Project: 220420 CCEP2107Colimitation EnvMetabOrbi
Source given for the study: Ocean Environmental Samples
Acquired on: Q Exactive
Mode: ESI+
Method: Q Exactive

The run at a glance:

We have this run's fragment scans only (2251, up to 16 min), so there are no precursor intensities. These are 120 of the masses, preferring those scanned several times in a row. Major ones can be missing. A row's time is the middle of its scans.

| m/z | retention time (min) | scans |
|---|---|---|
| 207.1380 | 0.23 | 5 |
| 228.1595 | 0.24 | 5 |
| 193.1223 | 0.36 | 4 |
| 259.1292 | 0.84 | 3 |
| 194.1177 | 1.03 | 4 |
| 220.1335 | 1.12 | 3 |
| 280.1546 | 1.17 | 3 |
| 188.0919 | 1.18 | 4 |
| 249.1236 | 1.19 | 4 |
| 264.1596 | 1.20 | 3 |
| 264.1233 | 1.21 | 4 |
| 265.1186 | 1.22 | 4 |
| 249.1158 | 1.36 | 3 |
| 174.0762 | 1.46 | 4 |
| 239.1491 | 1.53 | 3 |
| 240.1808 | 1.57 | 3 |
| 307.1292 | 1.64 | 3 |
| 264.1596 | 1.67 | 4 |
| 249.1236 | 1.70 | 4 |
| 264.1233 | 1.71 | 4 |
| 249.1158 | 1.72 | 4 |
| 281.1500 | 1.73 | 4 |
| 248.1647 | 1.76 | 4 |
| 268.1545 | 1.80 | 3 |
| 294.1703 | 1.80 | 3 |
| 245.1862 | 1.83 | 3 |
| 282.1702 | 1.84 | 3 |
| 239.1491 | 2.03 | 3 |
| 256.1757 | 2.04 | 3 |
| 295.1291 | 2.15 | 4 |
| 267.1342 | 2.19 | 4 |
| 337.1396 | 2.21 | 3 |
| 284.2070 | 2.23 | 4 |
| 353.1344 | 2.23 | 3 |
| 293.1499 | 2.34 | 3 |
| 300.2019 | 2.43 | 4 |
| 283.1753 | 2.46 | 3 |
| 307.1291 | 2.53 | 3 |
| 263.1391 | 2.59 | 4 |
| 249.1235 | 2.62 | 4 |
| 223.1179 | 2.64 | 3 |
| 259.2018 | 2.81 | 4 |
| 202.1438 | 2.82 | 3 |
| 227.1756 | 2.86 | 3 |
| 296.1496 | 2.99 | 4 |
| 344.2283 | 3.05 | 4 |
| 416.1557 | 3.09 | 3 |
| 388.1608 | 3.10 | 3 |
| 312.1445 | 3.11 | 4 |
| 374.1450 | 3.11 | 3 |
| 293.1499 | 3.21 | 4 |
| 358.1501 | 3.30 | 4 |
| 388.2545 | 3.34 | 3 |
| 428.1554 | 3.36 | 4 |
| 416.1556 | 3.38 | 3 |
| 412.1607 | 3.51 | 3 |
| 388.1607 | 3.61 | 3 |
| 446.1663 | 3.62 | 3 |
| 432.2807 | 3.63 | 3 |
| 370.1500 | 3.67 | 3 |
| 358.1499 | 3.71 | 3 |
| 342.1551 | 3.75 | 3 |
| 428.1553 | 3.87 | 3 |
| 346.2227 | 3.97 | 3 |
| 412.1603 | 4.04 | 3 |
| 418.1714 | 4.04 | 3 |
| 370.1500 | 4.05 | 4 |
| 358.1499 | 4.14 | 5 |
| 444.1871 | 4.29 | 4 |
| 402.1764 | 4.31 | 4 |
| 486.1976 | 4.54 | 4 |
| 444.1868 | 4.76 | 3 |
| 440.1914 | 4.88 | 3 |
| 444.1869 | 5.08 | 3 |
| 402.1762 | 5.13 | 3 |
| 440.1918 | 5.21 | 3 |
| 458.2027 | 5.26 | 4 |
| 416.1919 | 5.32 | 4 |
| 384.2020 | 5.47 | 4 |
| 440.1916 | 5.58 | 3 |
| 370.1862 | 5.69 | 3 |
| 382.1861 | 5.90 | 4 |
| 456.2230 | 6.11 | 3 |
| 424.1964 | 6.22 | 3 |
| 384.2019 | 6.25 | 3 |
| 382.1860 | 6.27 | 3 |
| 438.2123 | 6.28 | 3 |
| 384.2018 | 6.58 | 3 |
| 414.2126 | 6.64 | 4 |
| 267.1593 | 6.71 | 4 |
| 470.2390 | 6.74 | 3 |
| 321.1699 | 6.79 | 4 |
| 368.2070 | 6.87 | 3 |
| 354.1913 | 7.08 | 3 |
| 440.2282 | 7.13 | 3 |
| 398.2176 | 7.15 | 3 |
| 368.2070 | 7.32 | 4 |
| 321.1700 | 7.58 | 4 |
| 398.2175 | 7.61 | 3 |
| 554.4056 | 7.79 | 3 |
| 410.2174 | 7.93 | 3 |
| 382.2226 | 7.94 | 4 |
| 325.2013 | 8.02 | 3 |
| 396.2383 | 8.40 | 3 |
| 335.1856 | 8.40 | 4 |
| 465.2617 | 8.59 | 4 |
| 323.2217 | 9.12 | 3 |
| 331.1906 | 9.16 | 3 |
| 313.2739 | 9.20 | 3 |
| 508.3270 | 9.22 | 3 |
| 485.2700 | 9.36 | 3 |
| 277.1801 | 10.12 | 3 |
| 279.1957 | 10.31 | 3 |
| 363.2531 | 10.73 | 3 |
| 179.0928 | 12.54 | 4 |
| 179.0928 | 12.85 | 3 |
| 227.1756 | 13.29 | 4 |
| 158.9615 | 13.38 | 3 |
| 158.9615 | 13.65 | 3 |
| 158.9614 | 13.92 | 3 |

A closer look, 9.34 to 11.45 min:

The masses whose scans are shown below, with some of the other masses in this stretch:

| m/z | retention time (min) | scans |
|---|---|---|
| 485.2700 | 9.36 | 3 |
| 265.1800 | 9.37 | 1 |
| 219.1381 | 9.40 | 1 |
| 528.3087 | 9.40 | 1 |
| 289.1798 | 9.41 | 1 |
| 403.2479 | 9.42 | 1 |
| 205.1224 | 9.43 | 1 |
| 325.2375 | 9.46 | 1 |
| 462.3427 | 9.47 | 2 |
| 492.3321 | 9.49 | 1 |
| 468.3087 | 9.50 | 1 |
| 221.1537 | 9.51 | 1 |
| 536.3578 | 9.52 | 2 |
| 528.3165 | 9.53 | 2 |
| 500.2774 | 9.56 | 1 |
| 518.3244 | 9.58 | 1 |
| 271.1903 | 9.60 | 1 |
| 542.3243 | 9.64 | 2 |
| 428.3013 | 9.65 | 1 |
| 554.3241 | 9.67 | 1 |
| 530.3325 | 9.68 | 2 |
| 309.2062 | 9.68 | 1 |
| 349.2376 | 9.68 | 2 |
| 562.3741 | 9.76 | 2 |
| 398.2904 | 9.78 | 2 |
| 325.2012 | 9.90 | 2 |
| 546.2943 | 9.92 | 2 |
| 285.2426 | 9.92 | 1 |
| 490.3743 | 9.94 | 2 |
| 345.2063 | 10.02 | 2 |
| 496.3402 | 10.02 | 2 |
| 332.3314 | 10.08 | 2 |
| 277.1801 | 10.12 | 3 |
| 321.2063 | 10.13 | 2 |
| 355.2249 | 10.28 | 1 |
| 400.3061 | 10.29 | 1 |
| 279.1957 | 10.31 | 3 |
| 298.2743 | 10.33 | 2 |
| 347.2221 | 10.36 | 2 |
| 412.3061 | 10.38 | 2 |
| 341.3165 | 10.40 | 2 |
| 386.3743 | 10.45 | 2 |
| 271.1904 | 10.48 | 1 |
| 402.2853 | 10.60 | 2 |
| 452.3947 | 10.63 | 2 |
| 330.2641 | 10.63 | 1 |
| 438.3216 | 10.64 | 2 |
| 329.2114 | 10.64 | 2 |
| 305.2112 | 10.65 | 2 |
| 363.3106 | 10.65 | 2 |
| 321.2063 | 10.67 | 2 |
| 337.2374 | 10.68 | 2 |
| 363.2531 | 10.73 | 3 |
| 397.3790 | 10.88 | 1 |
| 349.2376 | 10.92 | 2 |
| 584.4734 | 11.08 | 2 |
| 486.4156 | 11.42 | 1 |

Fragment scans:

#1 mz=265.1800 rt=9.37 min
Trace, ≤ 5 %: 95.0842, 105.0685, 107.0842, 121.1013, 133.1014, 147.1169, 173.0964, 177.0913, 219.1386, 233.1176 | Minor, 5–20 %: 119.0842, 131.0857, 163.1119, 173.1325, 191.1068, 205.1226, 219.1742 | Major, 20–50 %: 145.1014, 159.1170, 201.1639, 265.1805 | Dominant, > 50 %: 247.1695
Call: Likely formula C16H24O3 ([M+H]+, ion C16H25O3+).
Assigned peaks: 265.1805 C16H25O3+ precursor; 247.1695 C16H23O2+; 219.1742 C15H23O+; 219.1386 C14H19O2+; 205.1226 C13H17O2+; 201.1639 C15H21+; 191.1068 C12H15O2+; 177.0913 C11H13O2+; 173.1325 C13H17+; 163.1119 C11H15O+; 159.1170 C12H15+; 145.1014 C11H13+; 131.0857 C10H11+

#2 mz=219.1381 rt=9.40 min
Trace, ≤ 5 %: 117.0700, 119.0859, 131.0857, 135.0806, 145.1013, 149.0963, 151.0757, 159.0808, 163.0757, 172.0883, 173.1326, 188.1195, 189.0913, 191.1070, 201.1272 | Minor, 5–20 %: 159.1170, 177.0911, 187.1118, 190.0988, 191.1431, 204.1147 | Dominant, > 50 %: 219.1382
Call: Composition C14H19O2+; not identified further.
Assigned peaks: 219.1382 C14H19O2+ precursor; 204.1147 C13H16O2+•; 201.1272 C14H17O+; 191.1431 C13H19O+; 191.1070 C12H15O2+; 190.0988 C12H14O2+•; 189.0913 C12H13O2+; 188.1195 C13H16O+•; 187.1118 C13H15O+; 177.0911 C11H13O2+; 173.1326 C13H17+; 172.0883 C12H12O+•; 163.0757 C10H11O2+; 159.1170 C12H15+; 159.0808 C11H11O+; 151.0757 C9H11O2+; 149.0963 C10H13O+; 145.1013 C11H13+; 135.0806 C9H11O+; 131.0857 C10H11+; 119.0859 C9H11+; 117.0700 C9H9+

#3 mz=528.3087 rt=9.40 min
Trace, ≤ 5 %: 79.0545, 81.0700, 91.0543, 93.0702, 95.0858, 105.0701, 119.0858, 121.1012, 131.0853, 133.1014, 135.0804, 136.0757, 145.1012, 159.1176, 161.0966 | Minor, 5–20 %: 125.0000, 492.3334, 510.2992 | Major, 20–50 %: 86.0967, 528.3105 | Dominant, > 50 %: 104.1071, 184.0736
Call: [M+H]+ of LPC 19:5, C27H46NO7P (rule-based lipid annotation).
Assigned peaks: 528.3105 C27H47NO7P+ precursor; 510.2992 C27H45NO6P+; 184.0736 C5H15NO4P+; 125.0000 C2H6O4P+; 104.1071 C5H14NO+; 86.0967 C5H12N+

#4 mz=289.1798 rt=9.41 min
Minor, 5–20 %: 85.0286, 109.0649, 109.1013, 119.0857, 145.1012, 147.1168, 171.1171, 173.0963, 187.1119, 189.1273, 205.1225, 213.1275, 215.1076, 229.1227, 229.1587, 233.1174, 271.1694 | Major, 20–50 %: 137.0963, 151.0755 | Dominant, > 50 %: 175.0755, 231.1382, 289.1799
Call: Composition C18H25O3+; not identified further. Possibly formed in the source.
Assigned peaks: 289.1799 C18H25O3+ precursor; 271.1694 C18H23O2+; 233.1174 C14H17O3+; 231.1382 C15H19O2+; 229.1587 C16H21O+; 229.1227 C15H17O2+; 215.1076 C14H15O2+; 213.1275 C15H17O+; 205.1225 C13H17O2+; 189.1273 C13H17O+; 187.1119 C13H15O+; 175.0755 C11H11O2+; 173.0963 C12H13O+; 171.1171 C13H15+; 151.0755 C9H11O2+; 147.1168 C11H15+; 145.1012 C11H13+; 137.0963 C9H13O+; 119.0857 C9H11+; 109.1013 C8H13+; 109.0649 C7H9O+; 85.0286 C4H5O2+

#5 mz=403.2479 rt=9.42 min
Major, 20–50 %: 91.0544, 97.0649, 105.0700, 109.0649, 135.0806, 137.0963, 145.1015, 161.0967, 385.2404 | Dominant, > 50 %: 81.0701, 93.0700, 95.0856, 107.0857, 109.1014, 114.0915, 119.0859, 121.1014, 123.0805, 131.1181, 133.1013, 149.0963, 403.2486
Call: Composition C24H35O5+; not identified further.
Assigned peaks: 403.2486 C24H35O5+ precursor; 161.0967 C11H13O+; 149.0963 C10H13O+; 145.1015 C11H13+; 137.0963 C9H13O+; 135.0806 C9H11O+; 123.0805 C8H11O+; 121.1014 C9H13+; 119.0859 C9H11+; 109.1014 C8H13+; 109.0649 C7H9O+; 107.0857 C8H11+; 105.0700 C8H9+; 97.0649 C6H9O+; 95.0856 C7H11+; 93.0700 C7H9+; 91.0544 C7H7+; 81.0701 C6H9+

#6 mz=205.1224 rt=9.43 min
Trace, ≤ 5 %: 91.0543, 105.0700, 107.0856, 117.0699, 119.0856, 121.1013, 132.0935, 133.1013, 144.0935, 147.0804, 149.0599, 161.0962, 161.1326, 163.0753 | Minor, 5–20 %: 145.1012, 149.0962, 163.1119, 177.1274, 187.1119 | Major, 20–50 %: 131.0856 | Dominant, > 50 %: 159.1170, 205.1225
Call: Composition C13H17O2+; not identified further.
Assigned peaks: 205.1225 C13H17O2+ precursor; 187.1119 C13H15O+; 177.1274 C12H17O+; 163.1119 C11H15O+; 163.0753 C10H11O2+; 161.1326 C12H17+; 161.0962 C11H13O+; 159.1170 C12H15+; 149.0962 C10H13O+; 149.0599 C9H9O2+; 147.0804 C10H11O+; 145.1012 C11H13+; 131.0856 C10H11+; 121.1013 C9H13+; 119.0856 C9H11+; 117.0699 C9H9+; 107.0856 C8H11+; 105.0700 C8H9+; 91.0543 C7H7+

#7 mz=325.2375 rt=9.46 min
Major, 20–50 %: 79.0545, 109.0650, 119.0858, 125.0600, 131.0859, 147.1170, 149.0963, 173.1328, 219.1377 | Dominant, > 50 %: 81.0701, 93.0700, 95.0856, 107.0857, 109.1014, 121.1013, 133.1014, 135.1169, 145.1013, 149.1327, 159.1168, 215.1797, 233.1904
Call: Composition C19H33O4+; not identified further.
Assigned peaks: 233.1904 C16H25O+; 215.1797 C16H23+; 173.1328 C13H17+; 159.1168 C12H15+; 149.1327 C11H17+; 149.0963 C10H13O+; 147.1170 C11H15+; 145.1013 C11H13+; 135.1169 C10H15+; 131.0859 C10H11+; 125.0600 C7H9O2+; 121.1013 C9H13+; 119.0858 C9H11+; 109.1014 C8H13+; 109.0650 C7H9O+; 107.0857 C8H11+; 95.0856 C7H11+; 93.0700 C7H9+; 81.0701 C6H9+; 79.0545 C6H7+

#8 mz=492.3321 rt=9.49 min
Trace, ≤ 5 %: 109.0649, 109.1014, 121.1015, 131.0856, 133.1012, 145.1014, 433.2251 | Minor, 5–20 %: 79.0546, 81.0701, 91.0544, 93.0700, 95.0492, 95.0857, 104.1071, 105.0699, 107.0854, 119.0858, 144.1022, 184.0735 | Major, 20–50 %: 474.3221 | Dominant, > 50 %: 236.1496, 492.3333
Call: [M+H]+ of LDGTS 18:5, C28H45NO6 (rule-based lipid annotation).
Assigned peaks: 492.3333 C28H46NO6+ precursor; 474.3221 C28H44NO5+; 236.1496 C10H22NO5+; 145.1014 C11H13+; 144.1022 C7H14NO2+; 131.0856 C10H11+; 121.1015 C9H13+; 119.0858 C9H11+; 109.1014 C8H13+; 109.0649 C7H9O+; 107.0854 C8H11+; 105.0699 C8H9+; 95.0857 C7H11+; 95.0492 C6H7O+; 93.0700 C7H9+; 91.0544 C7H7+; 81.0701 C6H9+; 79.0546 C6H7+

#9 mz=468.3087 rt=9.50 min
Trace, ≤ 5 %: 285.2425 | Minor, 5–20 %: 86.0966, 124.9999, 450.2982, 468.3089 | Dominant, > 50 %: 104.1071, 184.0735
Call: [M+H]+ of LPC 14:0, C22H46NO7P (rule-based lipid annotation). Branching and the place of the chain on the backbone are not determined.
Assigned peaks: 468.3089 C22H47NO7P+ precursor; 450.2982 C22H45NO6P+; 184.0735 C5H15NO4P+; 124.9999 C2H6O4P+; 104.1071 C5H14NO+; 86.0966 C5H12N+

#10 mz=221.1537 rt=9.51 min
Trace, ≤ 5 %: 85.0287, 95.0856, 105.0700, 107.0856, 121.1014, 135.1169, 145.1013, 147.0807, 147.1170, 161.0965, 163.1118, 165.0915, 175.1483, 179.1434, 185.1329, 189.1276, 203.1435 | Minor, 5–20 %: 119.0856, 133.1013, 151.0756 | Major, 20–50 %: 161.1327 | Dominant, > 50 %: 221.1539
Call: Composition C14H21O2+; not identified further.
Assigned peaks: 221.1539 C14H21O2+ precursor; 203.1435 C14H19O+; 189.1276 C13H17O+; 185.1329 C14H17+; 179.1434 C12H19O+; 175.1483 C13H19+; 165.0915 C10H13O2+; 163.1118 C11H15O+; 161.1327 C12H17+; 161.0965 C11H13O+; 151.0756 C9H11O2+; 147.1170 C11H15+; 147.0807 C10H11O+; 145.1013 C11H13+; 135.1169 C10H15+; 121.1014 C9H13+; 119.0856 C9H11+; 107.0856 C8H11+; 105.0700 C8H9+; 95.0856 C7H11+; 85.0287 C4H5O2+

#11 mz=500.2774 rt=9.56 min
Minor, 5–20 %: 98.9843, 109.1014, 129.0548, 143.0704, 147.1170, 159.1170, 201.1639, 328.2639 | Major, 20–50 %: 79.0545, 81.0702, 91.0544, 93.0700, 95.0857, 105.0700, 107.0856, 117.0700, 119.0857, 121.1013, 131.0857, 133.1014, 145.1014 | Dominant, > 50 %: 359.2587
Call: [M+H]+ of LPE 20:5, C25H42NO7P (rule-based lipid annotation).
Assigned peaks: 359.2587 C23H35O3+; 328.2639 C22H34NO+; 201.1639 C15H21+; 159.1170 C12H15+; 147.1170 C11H15+; 145.1014 C11H13+; 143.0704 C7H11O3+; 131.0857 C10H11+; 129.0548 C6H9O3+; 121.1013 C9H13+; 119.0857 C9H11+; 117.0700 C9H9+; 109.1014 C8H13+; 107.0856 C8H11+; 105.0700 C8H9+; 98.9843 H4O4P+; 95.0857 C7H11+; 93.0700 C7H9+; 91.0544 C7H7+; 81.0702 C6H9+; 79.0545 C6H7+

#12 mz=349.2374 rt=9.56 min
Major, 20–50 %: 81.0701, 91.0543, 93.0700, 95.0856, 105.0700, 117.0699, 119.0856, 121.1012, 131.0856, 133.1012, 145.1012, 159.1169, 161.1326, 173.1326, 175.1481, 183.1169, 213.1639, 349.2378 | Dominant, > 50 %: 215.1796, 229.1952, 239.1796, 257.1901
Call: Composition C21H33O4+; not identified further.
Assigned peaks: 349.2378 C21H33O4+ precursor; 257.1901 C18H25O+; 239.1796 C18H23+; 229.1952 C17H25+; 215.1796 C16H23+; 213.1639 C16H21+; 183.1169 C14H15+; 175.1481 C13H19+; 173.1326 C13H17+; 161.1326 C12H17+; 159.1169 C12H15+; 145.1012 C11H13+; 131.0856 C10H11+; 121.1012 C9H13+; 119.0856 C9H11+; 117.0699 C9H9+; 105.0700 C8H9+; 95.0856 C7H11+; 93.0700 C7H9+; 91.0543 C7H7+; 81.0701 C6H9+

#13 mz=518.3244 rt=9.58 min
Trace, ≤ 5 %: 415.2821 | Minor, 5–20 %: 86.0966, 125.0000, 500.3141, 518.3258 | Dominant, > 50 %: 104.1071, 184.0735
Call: LPC 18:3, C26H48NO7P, [M+H]+; lysophosphatidylcholine by its class-specific fragments.
Assigned peaks: 518.3258 C26H49NO7P+ precursor; 500.3141 C26H47NO6P+; 184.0735 C5H15NO4P+; 125.0000 C2H6O4P+; 104.1071 C5H14NO+; 86.0966 C5H12N+

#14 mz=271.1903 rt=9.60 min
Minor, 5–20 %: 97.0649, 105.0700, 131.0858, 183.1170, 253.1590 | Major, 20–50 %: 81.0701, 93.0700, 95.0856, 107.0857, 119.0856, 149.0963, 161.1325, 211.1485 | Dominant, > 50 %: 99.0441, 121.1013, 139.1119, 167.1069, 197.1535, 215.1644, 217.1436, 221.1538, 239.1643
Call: Composition C15H27O4+; not identified further.
Assigned peaks: 239.1643 C14H23O3+; 221.1538 C14H21O2+; 217.1436 C11H21O4+; 215.1644 C12H23O3+; 197.1535 C12H21O2+; 183.1170 C14H15+; 167.1069 C10H15O2+; 161.1325 C12H17+; 149.0963 C10H13O+; 139.1119 C9H15O+; 131.0858 C10H11+; 121.1013 C9H13+; 119.0856 C9H11+; 107.0857 C8H11+; 105.0700 C8H9+; 99.0441 C5H7O2+; 97.0649 C6H9O+; 95.0856 C7H11+; 93.0700 C7H9+; 81.0701 C6H9+

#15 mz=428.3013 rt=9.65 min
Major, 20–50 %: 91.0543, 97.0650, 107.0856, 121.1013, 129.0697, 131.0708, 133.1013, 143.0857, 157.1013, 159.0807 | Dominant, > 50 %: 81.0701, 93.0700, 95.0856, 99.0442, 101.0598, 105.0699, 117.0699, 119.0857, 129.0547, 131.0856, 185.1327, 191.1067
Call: Likely formula C23H38O6 ([M+NH4]+, ion C23H42NO6+).
Assigned peaks: 191.1067 C12H15O2+; 185.1327 C14H17+; 159.0807 C11H11O+; 157.1013 C12H13+; 143.0857 C11H11+; 131.0856 C10H11+; 131.0708 C6H11O3+; 129.0697 C10H9+; 129.0547 C6H9O3+; 121.1013 C9H13+; 119.0857 C9H11+; 117.0699 C9H9+; 107.0856 C8H11+; 105.0699 C8H9+; 101.0598 C5H9O2+; 99.0442 C5H7O2+; 97.0650 C6H9O+; 95.0856 C7H11+; 93.0700 C7H9+; 91.0543 C7H7+; 81.0701 C6H9+

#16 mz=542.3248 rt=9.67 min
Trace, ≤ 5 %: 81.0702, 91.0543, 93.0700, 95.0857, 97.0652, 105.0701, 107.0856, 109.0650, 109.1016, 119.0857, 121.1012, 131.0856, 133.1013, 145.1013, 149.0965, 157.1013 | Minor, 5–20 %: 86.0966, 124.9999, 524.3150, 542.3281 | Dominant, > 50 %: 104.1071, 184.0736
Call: Lipid: LPC 20:5 (C28H48NO7P, [M+H]+). Double-bond position and branching are not determined.
Assigned peaks: 542.3281 C28H49NO7P+ precursor; 524.3150 C28H47NO6P+; 184.0736 C5H15NO4P+; 124.9999 C2H6O4P+; 104.1071 C5H14NO+; 86.0966 C5H12N+

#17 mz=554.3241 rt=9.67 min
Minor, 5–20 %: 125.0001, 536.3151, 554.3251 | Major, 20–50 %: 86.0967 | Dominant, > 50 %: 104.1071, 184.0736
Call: Lipid: LPC 21:6 (C29H48NO7P, [M+H]+). Double-bond position and branching are not determined.
Assigned peaks: 554.3251 C29H49NO7P+ precursor; 536.3151 C29H47NO6P+; 184.0736 C5H15NO4P+; 125.0001 C2H6O4P+; 104.1071 C5H14NO+; 86.0967 C5H12N+

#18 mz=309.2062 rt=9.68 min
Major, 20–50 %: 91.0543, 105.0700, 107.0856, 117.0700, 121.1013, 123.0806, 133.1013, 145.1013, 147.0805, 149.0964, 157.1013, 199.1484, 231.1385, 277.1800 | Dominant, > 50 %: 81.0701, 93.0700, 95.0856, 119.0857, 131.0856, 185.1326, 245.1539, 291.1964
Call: Composition C18H29O4+; not identified further.
Possible structures for C18H28O4 [M+H]+ (probability): COC(=O)CCCC=CCC=CCC=CCCCC(=O)OC (in silico) 0.16; methyl 15-methoxy-8-oxohexadeca-9,11,13-trienoate, COC(=O)CCCCCCC(=O)C=CC=CC=CC(C)OC 0.06; methyl 14-methoxy-7-oxohexadeca-8,10,12-trienoate, CCC(C=CC=CC=CC(=O)CCCCCC(=O)OC)OC 0.05; not listed 0.73
Assigned peaks: 291.1964 C18H27O3+; 277.1800 C17H25O3+; 245.1539 C16H21O2+; 231.1385 C15H19O2+; 199.1484 C15H19+; 157.1013 C12H13+; 149.0964 C10H13O+; 147.0805 C10H11O+; 145.1013 C11H13+; 131.0856 C10H11+; 123.0806 C8H11O+; 121.1013 C9H13+; 119.0857 C9H11+; 117.0700 C9H9+; 107.0856 C8H11+; 105.0700 C8H9+; 95.0856 C7H11+; 93.0700 C7H9+; 91.0543 C7H7+; 81.0701 C6H9+

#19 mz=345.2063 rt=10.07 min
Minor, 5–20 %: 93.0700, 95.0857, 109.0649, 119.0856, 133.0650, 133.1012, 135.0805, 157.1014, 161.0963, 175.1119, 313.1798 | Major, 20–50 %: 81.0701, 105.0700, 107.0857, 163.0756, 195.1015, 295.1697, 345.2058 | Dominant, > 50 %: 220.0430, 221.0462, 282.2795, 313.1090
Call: Composition C21H29O4+; not identified further.
Assigned peaks: 345.2058 C21H29O4+ precursor; 313.1798 C20H25O3+; 295.1697 C20H23O2+; 195.1015 C11H15O3+; 175.1119 C12H15O+; 163.0756 C10H11O2+; 161.0963 C11H13O+; 157.1014 C12H13+; 135.0805 C9H11O+; 133.0650 C9H9O+; 119.0856 C9H11+; 109.0649 C7H9O+; 107.0857 C8H11+; 105.0700 C8H9+; 95.0857 C7H11+; 93.0700 C7H9+; 81.0701 C6H9+

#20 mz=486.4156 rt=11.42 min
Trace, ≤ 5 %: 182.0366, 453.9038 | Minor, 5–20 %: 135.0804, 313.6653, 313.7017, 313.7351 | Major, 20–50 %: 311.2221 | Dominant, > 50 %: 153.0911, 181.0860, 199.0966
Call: Candidate ion formulas, none certain: C28H56NO5+ 0.81. Under C28H56NO5+: assigned product ions: 199.0966 C10H15O4+, 181.0860 C10H13O3+, 153.0911 C9H13O2+, 135.0804 C9H11O+.

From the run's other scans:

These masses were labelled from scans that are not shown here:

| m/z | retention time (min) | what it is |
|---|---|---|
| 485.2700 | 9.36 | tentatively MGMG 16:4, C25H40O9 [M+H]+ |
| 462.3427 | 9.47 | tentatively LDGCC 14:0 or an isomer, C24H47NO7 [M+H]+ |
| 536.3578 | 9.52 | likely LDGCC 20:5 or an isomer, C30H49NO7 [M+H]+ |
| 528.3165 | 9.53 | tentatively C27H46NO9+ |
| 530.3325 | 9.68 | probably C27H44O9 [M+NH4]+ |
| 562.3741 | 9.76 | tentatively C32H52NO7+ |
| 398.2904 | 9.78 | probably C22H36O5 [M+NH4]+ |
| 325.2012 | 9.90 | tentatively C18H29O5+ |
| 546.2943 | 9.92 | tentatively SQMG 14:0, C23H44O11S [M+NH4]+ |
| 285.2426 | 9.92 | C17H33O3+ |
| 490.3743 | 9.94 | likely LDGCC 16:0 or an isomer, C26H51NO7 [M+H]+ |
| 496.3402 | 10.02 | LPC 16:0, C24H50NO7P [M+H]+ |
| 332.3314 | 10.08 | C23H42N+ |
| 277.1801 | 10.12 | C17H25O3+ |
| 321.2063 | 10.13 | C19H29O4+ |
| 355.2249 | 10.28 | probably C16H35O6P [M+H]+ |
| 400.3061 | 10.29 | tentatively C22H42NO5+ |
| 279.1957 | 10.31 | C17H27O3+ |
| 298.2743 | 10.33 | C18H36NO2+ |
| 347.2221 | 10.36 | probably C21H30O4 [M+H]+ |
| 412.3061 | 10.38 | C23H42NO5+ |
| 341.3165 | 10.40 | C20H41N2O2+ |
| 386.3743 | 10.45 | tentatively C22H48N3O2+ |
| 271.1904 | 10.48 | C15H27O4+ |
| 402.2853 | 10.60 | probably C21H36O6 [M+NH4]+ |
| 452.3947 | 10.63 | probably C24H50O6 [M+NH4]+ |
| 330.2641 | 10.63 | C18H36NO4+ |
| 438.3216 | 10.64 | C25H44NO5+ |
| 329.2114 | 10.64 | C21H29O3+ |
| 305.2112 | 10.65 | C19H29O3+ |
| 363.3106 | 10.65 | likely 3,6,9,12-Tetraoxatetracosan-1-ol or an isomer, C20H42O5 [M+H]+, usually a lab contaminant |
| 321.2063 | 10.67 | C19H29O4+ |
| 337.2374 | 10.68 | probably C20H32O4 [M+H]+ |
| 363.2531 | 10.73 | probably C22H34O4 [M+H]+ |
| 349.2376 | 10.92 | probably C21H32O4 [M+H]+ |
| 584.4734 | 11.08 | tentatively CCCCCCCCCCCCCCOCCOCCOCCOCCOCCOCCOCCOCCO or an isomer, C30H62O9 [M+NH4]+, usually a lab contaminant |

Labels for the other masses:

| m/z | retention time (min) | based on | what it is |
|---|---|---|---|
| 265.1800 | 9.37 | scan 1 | probably C16H24O3 [M+H]+ |
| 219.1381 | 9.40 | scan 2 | C14H19O2+ |
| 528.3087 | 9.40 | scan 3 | LPC 19:5, C27H46NO7P [M+H]+ |
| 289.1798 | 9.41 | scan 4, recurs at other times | C18H25O3+ (perhaps background, or a peak's tail) |
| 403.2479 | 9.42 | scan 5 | C24H35O5+ |
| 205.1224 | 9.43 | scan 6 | C13H17O2+ |
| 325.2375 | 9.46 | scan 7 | C19H33O4+ |
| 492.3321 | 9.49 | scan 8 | LDGTS 18:5, C28H45NO6 [M+H]+ |
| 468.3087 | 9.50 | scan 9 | LPC 14:0, C22H46NO7P [M+H]+ |
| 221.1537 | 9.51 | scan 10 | C14H21O2+ |
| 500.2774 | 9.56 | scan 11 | LPE 20:5, C25H42NO7P [M+H]+ |
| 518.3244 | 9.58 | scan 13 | LPC 18:3, C26H48NO7P [M+H]+ |
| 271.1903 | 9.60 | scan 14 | C15H27O4+ |
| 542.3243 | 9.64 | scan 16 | LPC 20:5, C28H48NO7P [M+H]+ |
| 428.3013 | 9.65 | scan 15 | probably C23H38O6 [M+NH4]+ |
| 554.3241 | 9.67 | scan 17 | LPC 21:6, C29H48NO7P [M+H]+ |
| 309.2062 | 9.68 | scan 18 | C18H29O4+ |
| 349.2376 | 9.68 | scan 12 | C21H33O4+ |
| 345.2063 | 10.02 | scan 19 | C21H29O4+ |
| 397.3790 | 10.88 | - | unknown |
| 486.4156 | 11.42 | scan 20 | unknown |